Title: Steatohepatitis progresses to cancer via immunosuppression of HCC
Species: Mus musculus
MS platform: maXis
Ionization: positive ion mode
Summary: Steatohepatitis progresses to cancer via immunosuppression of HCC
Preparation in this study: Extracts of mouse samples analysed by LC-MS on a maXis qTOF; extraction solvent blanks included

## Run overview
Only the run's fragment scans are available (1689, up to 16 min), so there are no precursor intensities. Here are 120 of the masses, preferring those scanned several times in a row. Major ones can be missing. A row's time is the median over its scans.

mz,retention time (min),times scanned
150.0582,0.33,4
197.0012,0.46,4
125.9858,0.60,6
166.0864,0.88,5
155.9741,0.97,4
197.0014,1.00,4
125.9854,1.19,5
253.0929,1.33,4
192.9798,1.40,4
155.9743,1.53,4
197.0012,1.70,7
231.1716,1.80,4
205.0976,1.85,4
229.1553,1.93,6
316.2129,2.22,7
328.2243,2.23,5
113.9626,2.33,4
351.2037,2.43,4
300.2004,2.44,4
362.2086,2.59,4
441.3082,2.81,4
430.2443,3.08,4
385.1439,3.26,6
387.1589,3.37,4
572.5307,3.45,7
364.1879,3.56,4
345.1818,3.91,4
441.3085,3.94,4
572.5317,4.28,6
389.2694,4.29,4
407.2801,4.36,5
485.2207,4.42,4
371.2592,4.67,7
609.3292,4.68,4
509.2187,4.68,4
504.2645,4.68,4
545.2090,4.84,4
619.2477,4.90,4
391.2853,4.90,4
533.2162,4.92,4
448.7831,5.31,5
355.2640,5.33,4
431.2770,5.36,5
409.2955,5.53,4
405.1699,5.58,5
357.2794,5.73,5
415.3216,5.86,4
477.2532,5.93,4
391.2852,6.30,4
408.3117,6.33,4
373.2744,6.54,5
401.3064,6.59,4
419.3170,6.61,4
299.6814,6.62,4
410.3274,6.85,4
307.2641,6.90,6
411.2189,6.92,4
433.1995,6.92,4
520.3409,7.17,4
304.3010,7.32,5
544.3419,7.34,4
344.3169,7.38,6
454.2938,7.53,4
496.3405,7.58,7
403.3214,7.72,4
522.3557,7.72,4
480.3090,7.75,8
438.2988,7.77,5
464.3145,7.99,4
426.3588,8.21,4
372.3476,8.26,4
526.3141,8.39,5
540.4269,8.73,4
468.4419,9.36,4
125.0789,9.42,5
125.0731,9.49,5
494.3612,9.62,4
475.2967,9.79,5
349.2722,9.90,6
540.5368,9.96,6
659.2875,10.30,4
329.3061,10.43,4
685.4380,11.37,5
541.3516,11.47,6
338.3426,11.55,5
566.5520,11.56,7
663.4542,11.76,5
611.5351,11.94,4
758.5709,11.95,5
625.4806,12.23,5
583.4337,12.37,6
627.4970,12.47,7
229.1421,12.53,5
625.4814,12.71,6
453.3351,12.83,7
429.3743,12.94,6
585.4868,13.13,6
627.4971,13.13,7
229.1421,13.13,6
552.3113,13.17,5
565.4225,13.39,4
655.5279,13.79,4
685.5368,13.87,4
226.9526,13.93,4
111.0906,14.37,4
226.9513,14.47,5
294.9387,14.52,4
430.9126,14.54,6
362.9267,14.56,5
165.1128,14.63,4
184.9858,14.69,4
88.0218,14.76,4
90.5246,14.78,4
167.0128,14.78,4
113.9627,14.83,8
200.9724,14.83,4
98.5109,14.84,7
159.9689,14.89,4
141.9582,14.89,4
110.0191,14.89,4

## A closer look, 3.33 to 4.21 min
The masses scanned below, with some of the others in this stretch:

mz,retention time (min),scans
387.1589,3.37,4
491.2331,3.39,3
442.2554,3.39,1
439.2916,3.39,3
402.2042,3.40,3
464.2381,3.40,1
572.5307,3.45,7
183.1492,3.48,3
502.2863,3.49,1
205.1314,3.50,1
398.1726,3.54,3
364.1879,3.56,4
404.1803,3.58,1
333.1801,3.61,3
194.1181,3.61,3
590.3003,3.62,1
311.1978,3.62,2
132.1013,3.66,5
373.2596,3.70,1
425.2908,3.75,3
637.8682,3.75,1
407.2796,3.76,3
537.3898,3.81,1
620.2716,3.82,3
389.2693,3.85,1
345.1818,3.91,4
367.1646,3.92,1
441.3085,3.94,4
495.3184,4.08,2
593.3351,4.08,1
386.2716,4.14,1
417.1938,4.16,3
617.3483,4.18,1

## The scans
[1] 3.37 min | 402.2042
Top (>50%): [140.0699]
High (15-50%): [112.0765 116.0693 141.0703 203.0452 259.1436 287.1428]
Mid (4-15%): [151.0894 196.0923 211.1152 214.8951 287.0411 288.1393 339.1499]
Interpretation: C21H28N3O5+; most likely C21H27N3O5 as [M+H]+. No structure assigned. This scan alone may not settle the call. (p = 0.77).
Assigned peaks:
- m/z 288.1393 C20H18NO+
- m/z 259.1436 C15H19N2O2+
- m/z 203.0452 C10H7N2O3+
- m/z 196.0923 C5H14N3O5+
- m/z 140.0699 C7H10NO2+
- m/z 116.0693 C5H10NO2+
- m/z 112.0765 C6H10NO+

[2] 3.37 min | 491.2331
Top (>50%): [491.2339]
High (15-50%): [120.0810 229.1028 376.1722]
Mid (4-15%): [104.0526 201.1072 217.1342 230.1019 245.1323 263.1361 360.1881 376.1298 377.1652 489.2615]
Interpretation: C24H35N4O5S+; most likely C24H34N4O5S as [M+H]+. No structure assigned. (p = 0.75).
Assigned peaks:
- m/z 491.2339 C24H35N4O5S+ precursor
- m/z 376.1298 C18H22N3O4S+
- m/z 360.1881 C19H26N3O4+
- m/z 217.1342 C13H17N2O+
- m/z 201.1072 C9H17N2OS+
- m/z 120.0810 C8H10N+
- m/z 104.0526 C4H10NS+
Possible structures for C24H34N4O5S [M+H]+ (probability):
- 11% CSCCC(N)C(=O)N1CCCC1C(=O)NC(Cc1ccccc1)C(=O)N1CCCC1C(=O)O (in silico)
- 3% CSCCC(NC(=O)C1CCCN1)C(=O)NC(Cc1ccccc1)C(=O)N1CCCC1C(=O)O (in silico)
- 86% other

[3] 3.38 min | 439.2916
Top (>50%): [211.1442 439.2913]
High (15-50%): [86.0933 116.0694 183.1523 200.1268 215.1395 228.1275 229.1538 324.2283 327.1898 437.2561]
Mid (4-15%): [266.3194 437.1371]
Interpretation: C22H39N4O5+; most likely C22H38N4O5 as [M+H]+. No structure assigned. This scan alone may not settle the call. (p = 0.92).
Assigned peaks:
- m/z 439.2913 C22H39N4O5+ precursor
- m/z 327.1898 C16H27N2O5+
- m/z 324.2283 C17H30N3O3+
- m/z 229.1538 C11H21N2O3+
- m/z 215.1395 C10H19N2O3+
- m/z 211.1442 C11H19N2O2+
- m/z 200.1268 C10H18NO3+
- m/z 116.0694 C5H10NO2+
Possible structures for C22H38N4O5 [M+H]+ (probability):
- 4% CCC(C)C(N)C(=O)N1CCCC1C(=O)NC(CC(C)C)C(=O)N1CCCC1C(=O)O (in silico)
- 4% CC(C)CC(N)C(=O)N1CCCC1C(=O)NC(CC(C)C)C(=O)N1CCCC1C(=O)O (in silico)
- 3% CCC(C)C(NC(=O)C1CCCN1C(=O)C(N)CC(C)C)C(=O)N1CCCC1C(=O)O (in silico)
- 89% other

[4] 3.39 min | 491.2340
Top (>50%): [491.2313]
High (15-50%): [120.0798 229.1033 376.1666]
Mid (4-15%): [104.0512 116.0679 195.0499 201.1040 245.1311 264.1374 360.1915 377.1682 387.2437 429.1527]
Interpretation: Best ion formula, uncertain: C24H35N4O5S+. (p = 0.58).
Assigned peaks:
- m/z 491.2313 C24H35N4O5S+ precursor
- m/z 195.0499 C7H7N4O3+
- m/z 120.0798 C8H10N+
- m/z 104.0512 C4H10NS+

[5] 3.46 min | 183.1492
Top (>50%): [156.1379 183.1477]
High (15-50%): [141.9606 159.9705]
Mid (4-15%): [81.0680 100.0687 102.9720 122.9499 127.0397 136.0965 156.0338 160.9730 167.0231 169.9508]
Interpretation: C10H19N2O+; most likely C10H18N2O as [M+H]+. No structure assigned. This scan alone may not settle the call. (p = 0.86).
Assigned peaks:
- m/z 183.1477 C10H19N2O+ precursor
- m/z 156.1379 C9H18NO+ (HCN lost)

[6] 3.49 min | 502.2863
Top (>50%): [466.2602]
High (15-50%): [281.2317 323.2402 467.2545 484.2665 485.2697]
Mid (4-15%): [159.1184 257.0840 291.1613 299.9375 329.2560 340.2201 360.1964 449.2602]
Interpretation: [M+H]+ of C25H43NO7S; a weak lead is CC(CC(=O)NCCS(=O)(=O)O)C1CCC2C3C(O)CC4CC(O)CCC4(C)C3CC(O)C12C or something close to it. (p = 0.58).
Assigned peaks:
- m/z 466.2602 C25H40NO5S+ (2 H2O lost)
- m/z 281.2317 C18H33S+
- m/z 257.0840 C12H17O4S+
Possible structures for C25H43NO7S [M+H]+ (probability):
- 14% CC(CC(=O)NCCS(=O)(=O)O)C1CCC2C3C(O)CC4CC(O)CCC4(C)C3CC(O)C12C
- 3% CC12CCC(O)CC1CC(O)C1C2CC(O)C2(C)C(CCCC(=O)NCCS(=O)(=O)O)CCC12
- 83% other

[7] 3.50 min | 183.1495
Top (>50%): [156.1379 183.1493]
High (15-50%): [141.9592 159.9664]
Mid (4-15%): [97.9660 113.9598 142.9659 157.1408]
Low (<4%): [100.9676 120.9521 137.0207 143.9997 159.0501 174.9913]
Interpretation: C10H19N2O+; most likely C10H18N2O as [M+H]+. No structure assigned. This scan alone may not settle the call. (p = 0.82).
Assigned peaks:
- m/z 183.1493 C10H19N2O+ precursor
- m/z 156.1379 C9H18NO+ (HCN lost)

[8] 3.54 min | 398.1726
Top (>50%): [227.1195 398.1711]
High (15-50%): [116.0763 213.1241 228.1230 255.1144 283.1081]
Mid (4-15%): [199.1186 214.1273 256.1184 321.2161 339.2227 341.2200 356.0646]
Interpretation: C21H24N3O5+; most likely C21H23N3O5 as [M+H]+. No structure assigned. This scan alone may not settle the call. (p = 0.76).
Assigned peaks:
- m/z 398.1711 C21H24N3O5+ precursor
- m/z 283.1081 C16H15N2O3+
- m/z 227.1195 C14H15N2O+
- m/z 213.1241 C10H17N2O3+
Possible structures for C21H23N3O5 [M+H]+ (probability):
- 15% O=C(Cc1c[nH]c2ccccc12)C(=O)N1CCCC1C(=O)N1CCCC1C(=O)O (in silico)
- 85% other

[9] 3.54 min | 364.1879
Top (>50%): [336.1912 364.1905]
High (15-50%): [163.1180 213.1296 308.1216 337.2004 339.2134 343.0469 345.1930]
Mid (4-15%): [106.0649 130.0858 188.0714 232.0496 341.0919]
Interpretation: Best ion formula, uncertain: C18H26N3O5+. This scan alone may not settle the call.

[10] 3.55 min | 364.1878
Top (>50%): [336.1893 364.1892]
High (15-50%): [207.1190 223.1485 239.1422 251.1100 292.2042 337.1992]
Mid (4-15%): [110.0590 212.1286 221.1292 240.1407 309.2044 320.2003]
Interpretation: Best ion formula, uncertain: C18H26N3O5+. This scan alone may not settle the call. (p = 0.90).
Assigned peaks:
- m/z 364.1892 C18H26N3O5+ precursor
- m/z 336.1893 C17H26N3O4+ (CO lost)
- m/z 292.2042 C16H26N3O2+ (C2O3 lost)
- m/z 239.1422 C17H19O+
- m/z 223.1485 C17H19+
- m/z 221.1292 C12H17N2O2+
- m/z 212.1286 C11H18NO3+
- m/z 110.0590 C6H8NO+

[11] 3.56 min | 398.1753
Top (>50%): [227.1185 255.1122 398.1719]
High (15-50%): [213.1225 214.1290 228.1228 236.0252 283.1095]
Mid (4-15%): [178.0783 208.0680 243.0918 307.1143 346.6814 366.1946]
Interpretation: C21H24N3O5+; most likely C21H23N3O5 as [M+H]+. No structure assigned. (p = 0.83). Class: Carboxylic acids and derivatives. This scan alone may not settle the call.
Assigned peaks:
- m/z 398.1719 C21H24N3O5+ precursor
- m/z 283.1095 C16H15N2O3+
- m/z 255.1122 C15H15N2O2+
- m/z 227.1185 C14H15N2O+
- m/z 213.1225 C10H17N2O3+

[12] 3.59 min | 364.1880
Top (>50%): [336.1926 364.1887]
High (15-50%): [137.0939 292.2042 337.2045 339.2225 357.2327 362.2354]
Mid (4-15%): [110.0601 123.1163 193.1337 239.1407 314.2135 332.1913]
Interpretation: Best ion formula, uncertain: C18H26N3O5+. This scan alone may not settle the call. (p = 0.87).
Assigned peaks:
- m/z 364.1887 C18H26N3O5+ precursor
- m/z 336.1926 C17H26N3O4+ (CO lost)
- m/z 292.2042 C16H26N3O2+ (C2O3 lost)
- m/z 193.1337 C11H17N2O+
- m/z 123.1163 C9H15+
- m/z 110.0601 C6H8NO+

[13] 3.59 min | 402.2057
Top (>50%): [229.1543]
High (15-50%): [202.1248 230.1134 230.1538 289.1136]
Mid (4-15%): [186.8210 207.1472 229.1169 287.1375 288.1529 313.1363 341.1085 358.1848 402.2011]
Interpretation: C18H32N3O5S+; most likely C18H31N3O5S as [M+H]+. No structure assigned. This scan alone may not settle the call. (p = 0.78).
Assigned peaks:
- m/z 402.2011 C18H32N3O5S+ precursor
- m/z 313.1363 C18H21N2OS+
- m/z 287.1375 C16H19N2O3+
- m/z 230.1538 C15H20NO+
- m/z 230.1134 C9H16N3O4+
- m/z 229.1543 C11H21N2O3+
- m/z 229.1169 C10H17N2O4+
- m/z 207.1472 C12H19N2O+
- m/z 202.1248 C10H20NOS+

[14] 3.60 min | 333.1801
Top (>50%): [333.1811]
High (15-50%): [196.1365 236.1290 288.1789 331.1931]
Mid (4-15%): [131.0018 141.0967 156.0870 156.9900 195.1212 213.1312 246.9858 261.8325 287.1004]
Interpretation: Best ion formula, uncertain: C16H26N2NaO4+. This scan alone may not settle the call.

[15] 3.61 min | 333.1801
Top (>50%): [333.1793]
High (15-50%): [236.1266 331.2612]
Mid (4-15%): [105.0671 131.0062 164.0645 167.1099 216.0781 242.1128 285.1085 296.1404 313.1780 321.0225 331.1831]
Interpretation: Best ion formula, uncertain: C16H26N2NaO4+. This scan alone may not settle the call.

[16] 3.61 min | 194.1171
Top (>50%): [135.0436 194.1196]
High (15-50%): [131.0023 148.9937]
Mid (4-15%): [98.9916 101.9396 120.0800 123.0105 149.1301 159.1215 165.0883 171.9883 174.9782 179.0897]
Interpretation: Best ion formula, uncertain: C11H16NO2+.

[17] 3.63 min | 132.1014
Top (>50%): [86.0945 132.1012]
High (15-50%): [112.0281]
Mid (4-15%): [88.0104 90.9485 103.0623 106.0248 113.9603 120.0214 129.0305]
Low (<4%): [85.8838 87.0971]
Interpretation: Composition C6H14NO2+; not identified further. This scan alone may not settle the call.

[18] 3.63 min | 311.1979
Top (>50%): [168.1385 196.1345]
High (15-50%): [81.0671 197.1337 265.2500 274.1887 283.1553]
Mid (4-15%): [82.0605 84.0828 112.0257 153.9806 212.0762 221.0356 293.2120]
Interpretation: C16H27N2O4+; most likely C16H26N2O4 as [M+H]+. No structure assigned. This scan alone may not settle the call. (p = 0.73).
Assigned peaks:
- m/z 197.1337 C15H17+
- m/z 196.1345 C11H18NO2+
- m/z 168.1385 C10H18NO+

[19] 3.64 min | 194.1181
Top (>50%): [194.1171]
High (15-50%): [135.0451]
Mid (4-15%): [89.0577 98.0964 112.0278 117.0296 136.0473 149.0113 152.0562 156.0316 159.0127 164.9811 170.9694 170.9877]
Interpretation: Best ion formula, uncertain: C11H16NO2+. This scan alone may not settle the call.

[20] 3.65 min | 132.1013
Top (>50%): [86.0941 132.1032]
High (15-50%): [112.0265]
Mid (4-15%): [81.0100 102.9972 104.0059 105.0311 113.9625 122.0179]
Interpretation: Best ion formula, uncertain: C6H14NO2+.

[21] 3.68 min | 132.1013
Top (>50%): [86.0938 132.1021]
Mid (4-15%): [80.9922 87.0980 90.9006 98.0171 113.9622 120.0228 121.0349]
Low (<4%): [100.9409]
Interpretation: Composition C6H14NO2+; not identified further. This scan alone may not settle the call.

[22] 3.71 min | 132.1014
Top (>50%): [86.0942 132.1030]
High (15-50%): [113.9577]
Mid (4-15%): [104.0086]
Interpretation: Composition C6H14NO2+; not identified further.

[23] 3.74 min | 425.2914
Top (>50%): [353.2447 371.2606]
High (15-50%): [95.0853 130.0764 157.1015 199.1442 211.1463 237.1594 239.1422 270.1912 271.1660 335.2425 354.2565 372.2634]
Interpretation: Best ion formula, uncertain: C24H41O6+. (p = 0.83).
Assigned peaks:
- m/z 371.2606 C24H35O3+ (3 H2O lost)
- m/z 353.2447 C24H33O2+
- m/z 335.2425 C17H35O6+ (C7H6 lost)
- m/z 211.1463 C16H19+
- m/z 157.1015 C12H13+
- m/z 95.0853 C7H11+
Possible structures for C24H40O6 [M+H]+ (probability):
- 6% CC(CCC(=O)O)C1CCC2C3C(O)CC4CCC(O)C(O)C4(C)C3CC(O)C12C
- 4% CC(CCC(=O)O)C1CCC2C3C(O)C(O)C4CCC(O)CC4(C)C3CC(O)C12C
- 90% other

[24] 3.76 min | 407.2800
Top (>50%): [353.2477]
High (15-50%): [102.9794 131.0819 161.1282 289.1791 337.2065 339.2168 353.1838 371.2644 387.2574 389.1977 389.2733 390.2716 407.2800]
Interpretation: Best ion formula, uncertain: C24H39O5+. Much of the strong signal is not assigned to this ion.

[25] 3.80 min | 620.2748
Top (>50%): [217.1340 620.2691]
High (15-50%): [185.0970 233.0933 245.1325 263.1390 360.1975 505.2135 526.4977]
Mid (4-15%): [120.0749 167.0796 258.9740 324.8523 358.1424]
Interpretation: C29H42N5O8S+; most likely C29H41N5O8S as [M+H]+. No structure assigned. (p = 0.88). Class: Polypeptides. This scan alone may not settle the call.
Assigned peaks:
- m/z 620.2691 C29H42N5O8S+ precursor
- m/z 505.2135 C24H33N4O6S+
- m/z 263.1390 C14H19N2O3+
- m/z 217.1340 C13H17N2O+
- m/z 185.0970 C13H13O+
- m/z 120.0749 C3H10N3O2+
Possible structures for C29H41N5O8S [M+H]+ (probability):
- 19% CSCCC(NC(=O)C(N)CCC(=O)O)C(=O)N1CCCC1C(=O)NC(Cc1ccccc1)C(=O)N1CCCC1C(=O)O (in silico)
- 81% other

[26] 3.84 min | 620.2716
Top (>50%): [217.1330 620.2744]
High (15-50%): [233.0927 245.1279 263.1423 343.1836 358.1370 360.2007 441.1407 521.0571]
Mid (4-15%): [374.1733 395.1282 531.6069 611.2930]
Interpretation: C29H42N5O8S+; most likely C29H41N5O8S as [M+H]+. No structure assigned. This scan alone may not settle the call. (p = 0.77).
Assigned peaks:
- m/z 620.2744 C29H42N5O8S+ precursor
- m/z 245.1279 C14H17N2O2+
- m/z 217.1330 C13H17N2O+
Possible structures for C29H41N5O8S [M+H]+ (probability):
- 16% CSCCC(NC(=O)C(N)CCC(=O)O)C(=O)N1CCCC1C(=O)NC(Cc1ccccc1)C(=O)N1CCCC1C(=O)O (in silico)
- 84% other

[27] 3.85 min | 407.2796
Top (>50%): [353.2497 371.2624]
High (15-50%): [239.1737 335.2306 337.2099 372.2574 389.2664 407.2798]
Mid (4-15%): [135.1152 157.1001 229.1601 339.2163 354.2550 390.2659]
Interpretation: Composition C24H39O5+; not identified further.

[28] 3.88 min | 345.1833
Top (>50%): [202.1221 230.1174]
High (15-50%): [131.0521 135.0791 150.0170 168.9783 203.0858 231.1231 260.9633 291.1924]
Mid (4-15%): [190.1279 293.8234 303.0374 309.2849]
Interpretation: Best ion formula, uncertain: C19H25N2O4+. This scan alone may not settle the call.

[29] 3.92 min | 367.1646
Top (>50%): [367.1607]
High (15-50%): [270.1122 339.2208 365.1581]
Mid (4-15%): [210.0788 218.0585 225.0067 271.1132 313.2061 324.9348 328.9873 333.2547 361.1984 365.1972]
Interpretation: Best ion formula, uncertain: C19H24N2NaO4+. This scan alone may not settle the call.

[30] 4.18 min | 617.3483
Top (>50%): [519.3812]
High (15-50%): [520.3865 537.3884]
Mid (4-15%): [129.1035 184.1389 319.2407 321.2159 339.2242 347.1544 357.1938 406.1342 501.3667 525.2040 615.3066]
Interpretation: C30H53N2O9S+; most likely C30H52N2O9S as [M+H]+. No structure assigned. This scan alone may not settle the call. (p = 0.92).
Assigned peaks:
- m/z 537.3884 C30H53N2O6+ (SO3 lost)
- m/z 519.3812 C30H51N2O5+ (H2O4S lost)
- m/z 347.1544 C16H27O6S+
- m/z 321.2159 C18H29N2O3+
- m/z 129.1035 C6H13N2O+
Possible structures for C30H52N2O9S [M+H]+ (probability):
- 10% CC(CCC(=O)NC(CCCCN)C(=O)O)C1CCC2C3C(O)CC4CC(OS(=O)(=O)O)CCC4(C)C3CC(O)C12C (in silico)
- 90% other

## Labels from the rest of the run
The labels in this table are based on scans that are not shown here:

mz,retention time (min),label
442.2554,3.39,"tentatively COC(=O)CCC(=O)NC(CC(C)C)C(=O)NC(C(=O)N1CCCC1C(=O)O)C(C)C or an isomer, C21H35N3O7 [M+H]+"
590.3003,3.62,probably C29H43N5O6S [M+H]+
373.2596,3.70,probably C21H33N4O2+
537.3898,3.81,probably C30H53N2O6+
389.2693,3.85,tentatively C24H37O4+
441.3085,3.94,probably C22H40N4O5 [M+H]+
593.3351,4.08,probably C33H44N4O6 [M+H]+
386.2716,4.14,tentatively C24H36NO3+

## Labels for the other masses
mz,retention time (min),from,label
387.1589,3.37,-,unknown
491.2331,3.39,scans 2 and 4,probably C24H34N4O5S [M+H]+
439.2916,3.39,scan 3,probably C22H38N4O5 [M+H]+
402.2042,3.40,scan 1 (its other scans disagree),probably C21H27N3O5 [M+H]+
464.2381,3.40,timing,probably [M+Na]+ of the molecule that gives 442.2554 (C21H35N3O7)
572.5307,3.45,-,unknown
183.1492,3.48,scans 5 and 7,probably C10H18N2O [M+H]+
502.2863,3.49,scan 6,"tentatively CC(CC(=O)NCCS(=O)(=O)O)C1CCC2C3C(O)CC4CC(O)CCC4(C)C3CC(O)C12C or an isomer, C25H43NO7S [M+H]+"
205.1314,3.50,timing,probably [M+Na]+ of the molecule that gives 183.1492 (C10H18N2O)
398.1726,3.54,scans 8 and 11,probably C21H23N3O5 [M+H]+
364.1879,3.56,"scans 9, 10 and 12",tentatively C18H26N3O5+
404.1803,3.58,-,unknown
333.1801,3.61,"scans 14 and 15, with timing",probably [M+Na]+ of the molecule that gives 311.1978 (C16H26N2O4)
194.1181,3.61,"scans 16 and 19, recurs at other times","tentatively C11H16NO2+ (perhaps background, or a peak's tail)"
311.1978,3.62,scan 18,probably C16H26N2O4 [M+H]+
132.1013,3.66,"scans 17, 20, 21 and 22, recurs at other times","probably C6H14NO2+ (perhaps background, or a peak's tail)"
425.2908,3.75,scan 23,tentatively C24H41O6+
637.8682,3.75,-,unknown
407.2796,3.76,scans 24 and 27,tentatively C24H39O5+ (the spectrum may be mixed)
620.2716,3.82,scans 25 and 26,probably C29H41N5O8S [M+H]+
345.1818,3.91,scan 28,tentatively C19H25N2O4+
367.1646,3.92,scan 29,tentatively C19H24N2NaO4+
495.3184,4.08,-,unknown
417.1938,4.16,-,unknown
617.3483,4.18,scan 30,probably C30H52N2O9S [M+H]+

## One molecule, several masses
- At 3.39 min, 2 masses probably come from one molecule, tentatively COC(=O)CCC(=O)NC(CC(C)C)C(=O)NC(C(=O)N1CCCC1C(=O)O)C(C)C or an isomer (C21H35N3O7): 442.2554 [M+H]+ and 464.2381 [M+Na]+.
- At 3.48 min, 2 masses probably come from one molecule, C10H18N2O: 183.1492 [M+H]+ and 205.1314 [M+Na]+.
- At 3.62 min, 2 masses probably come from one molecule, C16H26N2O4: 311.1978 [M+H]+ and 333.1801 [M+Na]+.